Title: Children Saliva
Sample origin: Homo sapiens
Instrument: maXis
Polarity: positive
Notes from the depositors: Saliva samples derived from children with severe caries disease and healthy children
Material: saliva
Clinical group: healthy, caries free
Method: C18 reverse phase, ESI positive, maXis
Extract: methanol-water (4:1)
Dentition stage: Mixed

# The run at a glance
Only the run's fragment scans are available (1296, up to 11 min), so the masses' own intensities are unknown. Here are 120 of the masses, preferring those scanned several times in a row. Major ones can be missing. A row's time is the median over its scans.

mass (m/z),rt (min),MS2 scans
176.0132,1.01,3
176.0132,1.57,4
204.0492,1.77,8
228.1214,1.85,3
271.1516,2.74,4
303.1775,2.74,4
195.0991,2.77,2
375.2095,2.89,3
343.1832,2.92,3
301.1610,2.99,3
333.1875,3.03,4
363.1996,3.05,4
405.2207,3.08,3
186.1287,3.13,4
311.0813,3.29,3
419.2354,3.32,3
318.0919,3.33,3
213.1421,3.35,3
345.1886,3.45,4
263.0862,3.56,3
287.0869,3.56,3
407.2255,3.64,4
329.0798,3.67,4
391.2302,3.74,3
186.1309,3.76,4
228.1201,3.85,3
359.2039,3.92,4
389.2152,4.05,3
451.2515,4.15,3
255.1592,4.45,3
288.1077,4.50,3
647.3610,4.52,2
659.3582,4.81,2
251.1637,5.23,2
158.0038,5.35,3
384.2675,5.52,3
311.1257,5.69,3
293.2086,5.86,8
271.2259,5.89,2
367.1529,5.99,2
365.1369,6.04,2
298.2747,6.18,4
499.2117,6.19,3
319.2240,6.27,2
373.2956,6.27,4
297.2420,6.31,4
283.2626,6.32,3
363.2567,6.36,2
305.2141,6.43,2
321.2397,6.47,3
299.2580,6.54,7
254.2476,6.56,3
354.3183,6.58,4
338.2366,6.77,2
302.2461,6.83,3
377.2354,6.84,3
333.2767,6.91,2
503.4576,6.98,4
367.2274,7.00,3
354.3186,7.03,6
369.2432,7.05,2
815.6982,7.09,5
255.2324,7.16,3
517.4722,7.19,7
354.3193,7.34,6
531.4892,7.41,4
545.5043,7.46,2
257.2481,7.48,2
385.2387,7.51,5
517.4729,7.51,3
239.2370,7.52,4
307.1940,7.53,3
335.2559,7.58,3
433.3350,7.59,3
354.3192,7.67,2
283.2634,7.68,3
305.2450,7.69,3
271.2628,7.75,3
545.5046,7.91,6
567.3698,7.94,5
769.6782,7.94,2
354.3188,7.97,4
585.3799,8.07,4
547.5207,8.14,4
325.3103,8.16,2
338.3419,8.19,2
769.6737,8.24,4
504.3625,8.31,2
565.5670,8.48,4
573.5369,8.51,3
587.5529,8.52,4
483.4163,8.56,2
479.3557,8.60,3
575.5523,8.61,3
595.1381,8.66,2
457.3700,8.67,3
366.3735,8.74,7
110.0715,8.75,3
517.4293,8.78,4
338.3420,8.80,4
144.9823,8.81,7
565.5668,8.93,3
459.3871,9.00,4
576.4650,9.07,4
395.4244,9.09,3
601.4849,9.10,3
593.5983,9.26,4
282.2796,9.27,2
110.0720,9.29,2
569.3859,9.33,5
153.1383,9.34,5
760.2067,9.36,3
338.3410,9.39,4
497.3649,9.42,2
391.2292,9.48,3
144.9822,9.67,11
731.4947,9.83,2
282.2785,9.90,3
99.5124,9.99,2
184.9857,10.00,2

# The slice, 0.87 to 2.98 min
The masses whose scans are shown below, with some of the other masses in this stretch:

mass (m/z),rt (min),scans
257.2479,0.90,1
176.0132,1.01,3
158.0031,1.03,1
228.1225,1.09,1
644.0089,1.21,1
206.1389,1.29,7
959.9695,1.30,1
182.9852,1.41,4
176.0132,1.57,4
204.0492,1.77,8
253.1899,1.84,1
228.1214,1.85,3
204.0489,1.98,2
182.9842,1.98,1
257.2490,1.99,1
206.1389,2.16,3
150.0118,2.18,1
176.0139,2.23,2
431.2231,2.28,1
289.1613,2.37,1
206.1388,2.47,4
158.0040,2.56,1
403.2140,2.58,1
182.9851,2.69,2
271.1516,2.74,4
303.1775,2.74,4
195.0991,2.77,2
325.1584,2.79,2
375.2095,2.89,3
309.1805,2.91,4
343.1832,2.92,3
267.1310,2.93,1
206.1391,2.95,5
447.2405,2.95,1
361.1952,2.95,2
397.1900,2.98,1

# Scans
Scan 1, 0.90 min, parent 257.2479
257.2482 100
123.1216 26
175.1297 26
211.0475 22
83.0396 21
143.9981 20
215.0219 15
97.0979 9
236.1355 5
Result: Composition C16H33O2+; not identified further. This scan alone may not settle the call. Some main peaks are unassigned, so the spectrum may be mixed.

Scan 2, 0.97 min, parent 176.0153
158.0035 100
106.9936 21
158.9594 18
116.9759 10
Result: Likely inorganic or metal-containing ion. This scan alone may not settle the call.

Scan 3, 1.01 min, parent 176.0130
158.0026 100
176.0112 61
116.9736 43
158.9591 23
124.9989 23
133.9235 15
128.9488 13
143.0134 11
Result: Likely inorganic or metal-containing ion. This scan alone may not settle the call.

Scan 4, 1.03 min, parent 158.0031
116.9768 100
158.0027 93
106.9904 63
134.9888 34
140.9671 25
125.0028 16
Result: Likely inorganic or metal-containing ion. This scan alone may not settle the call.

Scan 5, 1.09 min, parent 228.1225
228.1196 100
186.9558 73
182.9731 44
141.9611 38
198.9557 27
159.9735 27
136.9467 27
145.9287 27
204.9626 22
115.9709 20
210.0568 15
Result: Ion formula probably C9H19NNaO4+. Another ion of the same compound would help confirm this. Some main peaks are unassigned, so the spectrum may be mixed.

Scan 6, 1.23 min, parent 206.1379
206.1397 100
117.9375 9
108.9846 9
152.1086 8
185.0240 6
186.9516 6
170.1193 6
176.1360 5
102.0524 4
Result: Ion formula probably C9H20NO4+. This scan alone may not settle the call.

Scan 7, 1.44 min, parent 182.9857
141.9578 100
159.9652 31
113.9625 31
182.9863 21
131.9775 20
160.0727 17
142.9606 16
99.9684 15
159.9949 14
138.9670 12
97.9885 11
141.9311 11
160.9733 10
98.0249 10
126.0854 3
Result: Likely inorganic or metal-containing ion.

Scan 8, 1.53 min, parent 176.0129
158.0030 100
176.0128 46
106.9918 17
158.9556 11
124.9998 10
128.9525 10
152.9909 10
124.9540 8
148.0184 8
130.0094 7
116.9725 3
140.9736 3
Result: Likely iron adduct ion: FeC5H12O3+. This scan alone may not settle the call.

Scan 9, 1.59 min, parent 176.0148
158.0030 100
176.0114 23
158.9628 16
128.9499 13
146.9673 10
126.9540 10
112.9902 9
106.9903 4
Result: Likely iron adduct ion: FeC5H12O3+. This scan alone may not settle the call.

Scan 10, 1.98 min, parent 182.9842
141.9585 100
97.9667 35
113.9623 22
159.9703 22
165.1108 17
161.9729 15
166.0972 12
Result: Likely inorganic or metal-containing ion.

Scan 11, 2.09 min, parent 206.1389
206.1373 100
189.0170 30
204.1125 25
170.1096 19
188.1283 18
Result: Composition C9H20NO4+; not identified further. This scan alone may not settle the call.

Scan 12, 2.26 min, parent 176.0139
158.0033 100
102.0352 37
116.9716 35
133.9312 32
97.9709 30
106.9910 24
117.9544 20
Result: Likely iron adduct ion: FeC5H12O3+. This scan alone may not settle the call.

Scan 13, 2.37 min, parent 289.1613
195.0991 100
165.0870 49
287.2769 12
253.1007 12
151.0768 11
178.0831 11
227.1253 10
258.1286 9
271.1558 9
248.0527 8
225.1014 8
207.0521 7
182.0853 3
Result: Ion C10H21N6O4+, likely [M+H]+ of C10H20N6O4; structure open. Class: Organooxygen compounds.
Assigned peaks: 227.1253 = C8H15N6O2+ loss of C2H6O2; 195.0991 = C7H11N6O+; 178.0831 = C5H12N3O4+; 165.0870 = C5H13N2O4+
Chance of each structure for C10H20N6O4 [M+H]+: COCN(CO)c1nc(N)nc(N(COC)COC)n1 (0.50); COCNc1nc(NCOC)nc(N(CO)COC)n1 (0.13); other (0.37)

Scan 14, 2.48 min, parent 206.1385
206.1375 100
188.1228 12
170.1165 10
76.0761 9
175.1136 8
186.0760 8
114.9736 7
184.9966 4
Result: Composition C9H20NO4+; not identified further.

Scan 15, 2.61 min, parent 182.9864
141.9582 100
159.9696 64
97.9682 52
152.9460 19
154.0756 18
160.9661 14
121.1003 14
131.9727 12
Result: Likely iron adduct ion: FeC5H7N2O2+.

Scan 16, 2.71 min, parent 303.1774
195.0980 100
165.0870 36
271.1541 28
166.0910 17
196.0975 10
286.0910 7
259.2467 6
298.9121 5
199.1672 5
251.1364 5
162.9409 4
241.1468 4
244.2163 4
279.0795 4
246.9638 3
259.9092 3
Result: Ion formula probably C11H23N6O4+. This scan alone may not settle the call.

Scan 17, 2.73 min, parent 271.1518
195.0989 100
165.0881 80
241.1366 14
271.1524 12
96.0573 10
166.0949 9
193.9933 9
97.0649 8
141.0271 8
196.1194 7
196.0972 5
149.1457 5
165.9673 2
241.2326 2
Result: Ion formula probably C10H19N6O3+. Another ion of the same compound would help confirm this.
Assigned peaks: 271.1524 = C10H19N6O3+ precursor; 196.1194 = C8H14N5O+ loss of C2H5NO2; 195.0989 = C7H11N6O+ loss of C3H8O2; 165.0881 = C6H9N6+; 97.0649 = C6H9O+

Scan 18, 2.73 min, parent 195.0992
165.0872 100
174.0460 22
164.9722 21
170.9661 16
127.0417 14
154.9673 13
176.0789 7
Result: Ion formula probably C9H16NaO3+. This scan alone may not settle the call.

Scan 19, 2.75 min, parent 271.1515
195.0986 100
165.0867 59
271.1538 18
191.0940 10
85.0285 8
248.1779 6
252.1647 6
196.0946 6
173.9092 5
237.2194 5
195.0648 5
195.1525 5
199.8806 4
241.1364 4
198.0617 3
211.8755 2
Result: Ion formula probably C10H19N6O3+. Another ion of the same compound would help confirm this.
Assigned peaks: 271.1538 = C10H19N6O3+ precursor; 195.0986 = C7H11N6O+ loss of C3H8O2; 85.0285 = C4H5O2+

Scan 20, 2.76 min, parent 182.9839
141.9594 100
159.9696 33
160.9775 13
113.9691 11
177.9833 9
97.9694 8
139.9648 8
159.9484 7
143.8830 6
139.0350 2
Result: Likely inorganic or metal-containing ion.

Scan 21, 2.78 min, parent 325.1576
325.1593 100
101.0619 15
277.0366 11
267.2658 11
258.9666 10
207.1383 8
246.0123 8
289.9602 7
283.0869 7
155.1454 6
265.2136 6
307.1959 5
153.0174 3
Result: Ion formula probably C11H22N6NaO4+. Another ion of the same compound would help confirm this.

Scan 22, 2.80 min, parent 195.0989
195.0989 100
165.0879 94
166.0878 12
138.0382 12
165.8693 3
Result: Ion C9H16NaO3+, likely [M+Na]+ of C9H16O3; structure open.
Assigned peaks: 195.0989 = C9H16NaO3+ precursor; 165.0879 = C8H14NaO2+ loss of CH2O

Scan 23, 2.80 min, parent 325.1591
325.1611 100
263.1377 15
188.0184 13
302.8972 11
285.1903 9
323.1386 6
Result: Ion formula probably C11H22N6NaO4+. Another ion of the same compound would help confirm this.

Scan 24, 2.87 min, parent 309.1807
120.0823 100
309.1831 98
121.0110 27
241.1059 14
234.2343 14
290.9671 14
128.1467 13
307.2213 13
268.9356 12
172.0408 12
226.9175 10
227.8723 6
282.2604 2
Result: Ion formula probably C16H25N2O4+. Some main peaks are unassigned, so the spectrum may be mixed.

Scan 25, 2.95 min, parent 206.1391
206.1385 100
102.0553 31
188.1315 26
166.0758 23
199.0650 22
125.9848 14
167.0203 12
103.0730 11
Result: [M+H]+ of C9H19NO4; best candidate, uncertain: Dexpanthenol, CC(C)(CO)C(O)C(=O)NCCCO.

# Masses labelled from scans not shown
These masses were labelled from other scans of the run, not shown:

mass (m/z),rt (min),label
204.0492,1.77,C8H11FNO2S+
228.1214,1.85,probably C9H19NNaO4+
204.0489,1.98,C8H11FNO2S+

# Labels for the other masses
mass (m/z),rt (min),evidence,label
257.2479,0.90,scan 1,probably C16H33O2+ (the spectrum may be mixed)
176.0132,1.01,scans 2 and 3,probably an inorganic or metal-containing ion
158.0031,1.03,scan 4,probably an inorganic or metal-containing ion
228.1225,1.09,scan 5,tentatively C9H19NNaO4+ (the spectrum may be mixed)
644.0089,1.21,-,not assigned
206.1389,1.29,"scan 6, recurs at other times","tentatively C9H20NO4+ (perhaps background, or a peak's tail)"
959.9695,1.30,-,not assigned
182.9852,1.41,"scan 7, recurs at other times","probably an inorganic or metal-containing ion (perhaps background, or a peak's tail)"
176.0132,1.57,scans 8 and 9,probably an iron adduct ion
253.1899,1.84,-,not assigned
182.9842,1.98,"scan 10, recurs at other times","probably an inorganic or metal-containing ion (perhaps background, or a peak's tail)"
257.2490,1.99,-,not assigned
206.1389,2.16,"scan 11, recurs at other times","probably C9H20NO4+ (perhaps background, or a peak's tail)"
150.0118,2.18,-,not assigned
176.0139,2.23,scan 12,probably an iron adduct ion
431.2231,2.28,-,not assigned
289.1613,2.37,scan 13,probably C10H20N6O4 [M+H]+
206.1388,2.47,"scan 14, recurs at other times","probably C9H20NO4+ (perhaps background, or a peak's tail)"
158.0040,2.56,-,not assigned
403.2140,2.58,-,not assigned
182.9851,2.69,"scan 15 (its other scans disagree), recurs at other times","probably an iron adduct ion (perhaps background, or a peak's tail)"
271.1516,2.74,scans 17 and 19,tentatively C10H19N6O3+
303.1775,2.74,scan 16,tentatively C11H23N6O4+
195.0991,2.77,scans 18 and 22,probably C9H16O3 [M+Na]+
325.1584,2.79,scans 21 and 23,tentatively C11H22N6NaO4+
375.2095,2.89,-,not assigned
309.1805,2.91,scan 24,tentatively C16H25N2O4+ (the spectrum may be mixed)
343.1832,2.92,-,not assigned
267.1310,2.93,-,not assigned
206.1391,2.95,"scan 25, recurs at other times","tentatively Dexpanthenol, C9H19NO4 [M+H]+ (perhaps background, or a peak's tail)"
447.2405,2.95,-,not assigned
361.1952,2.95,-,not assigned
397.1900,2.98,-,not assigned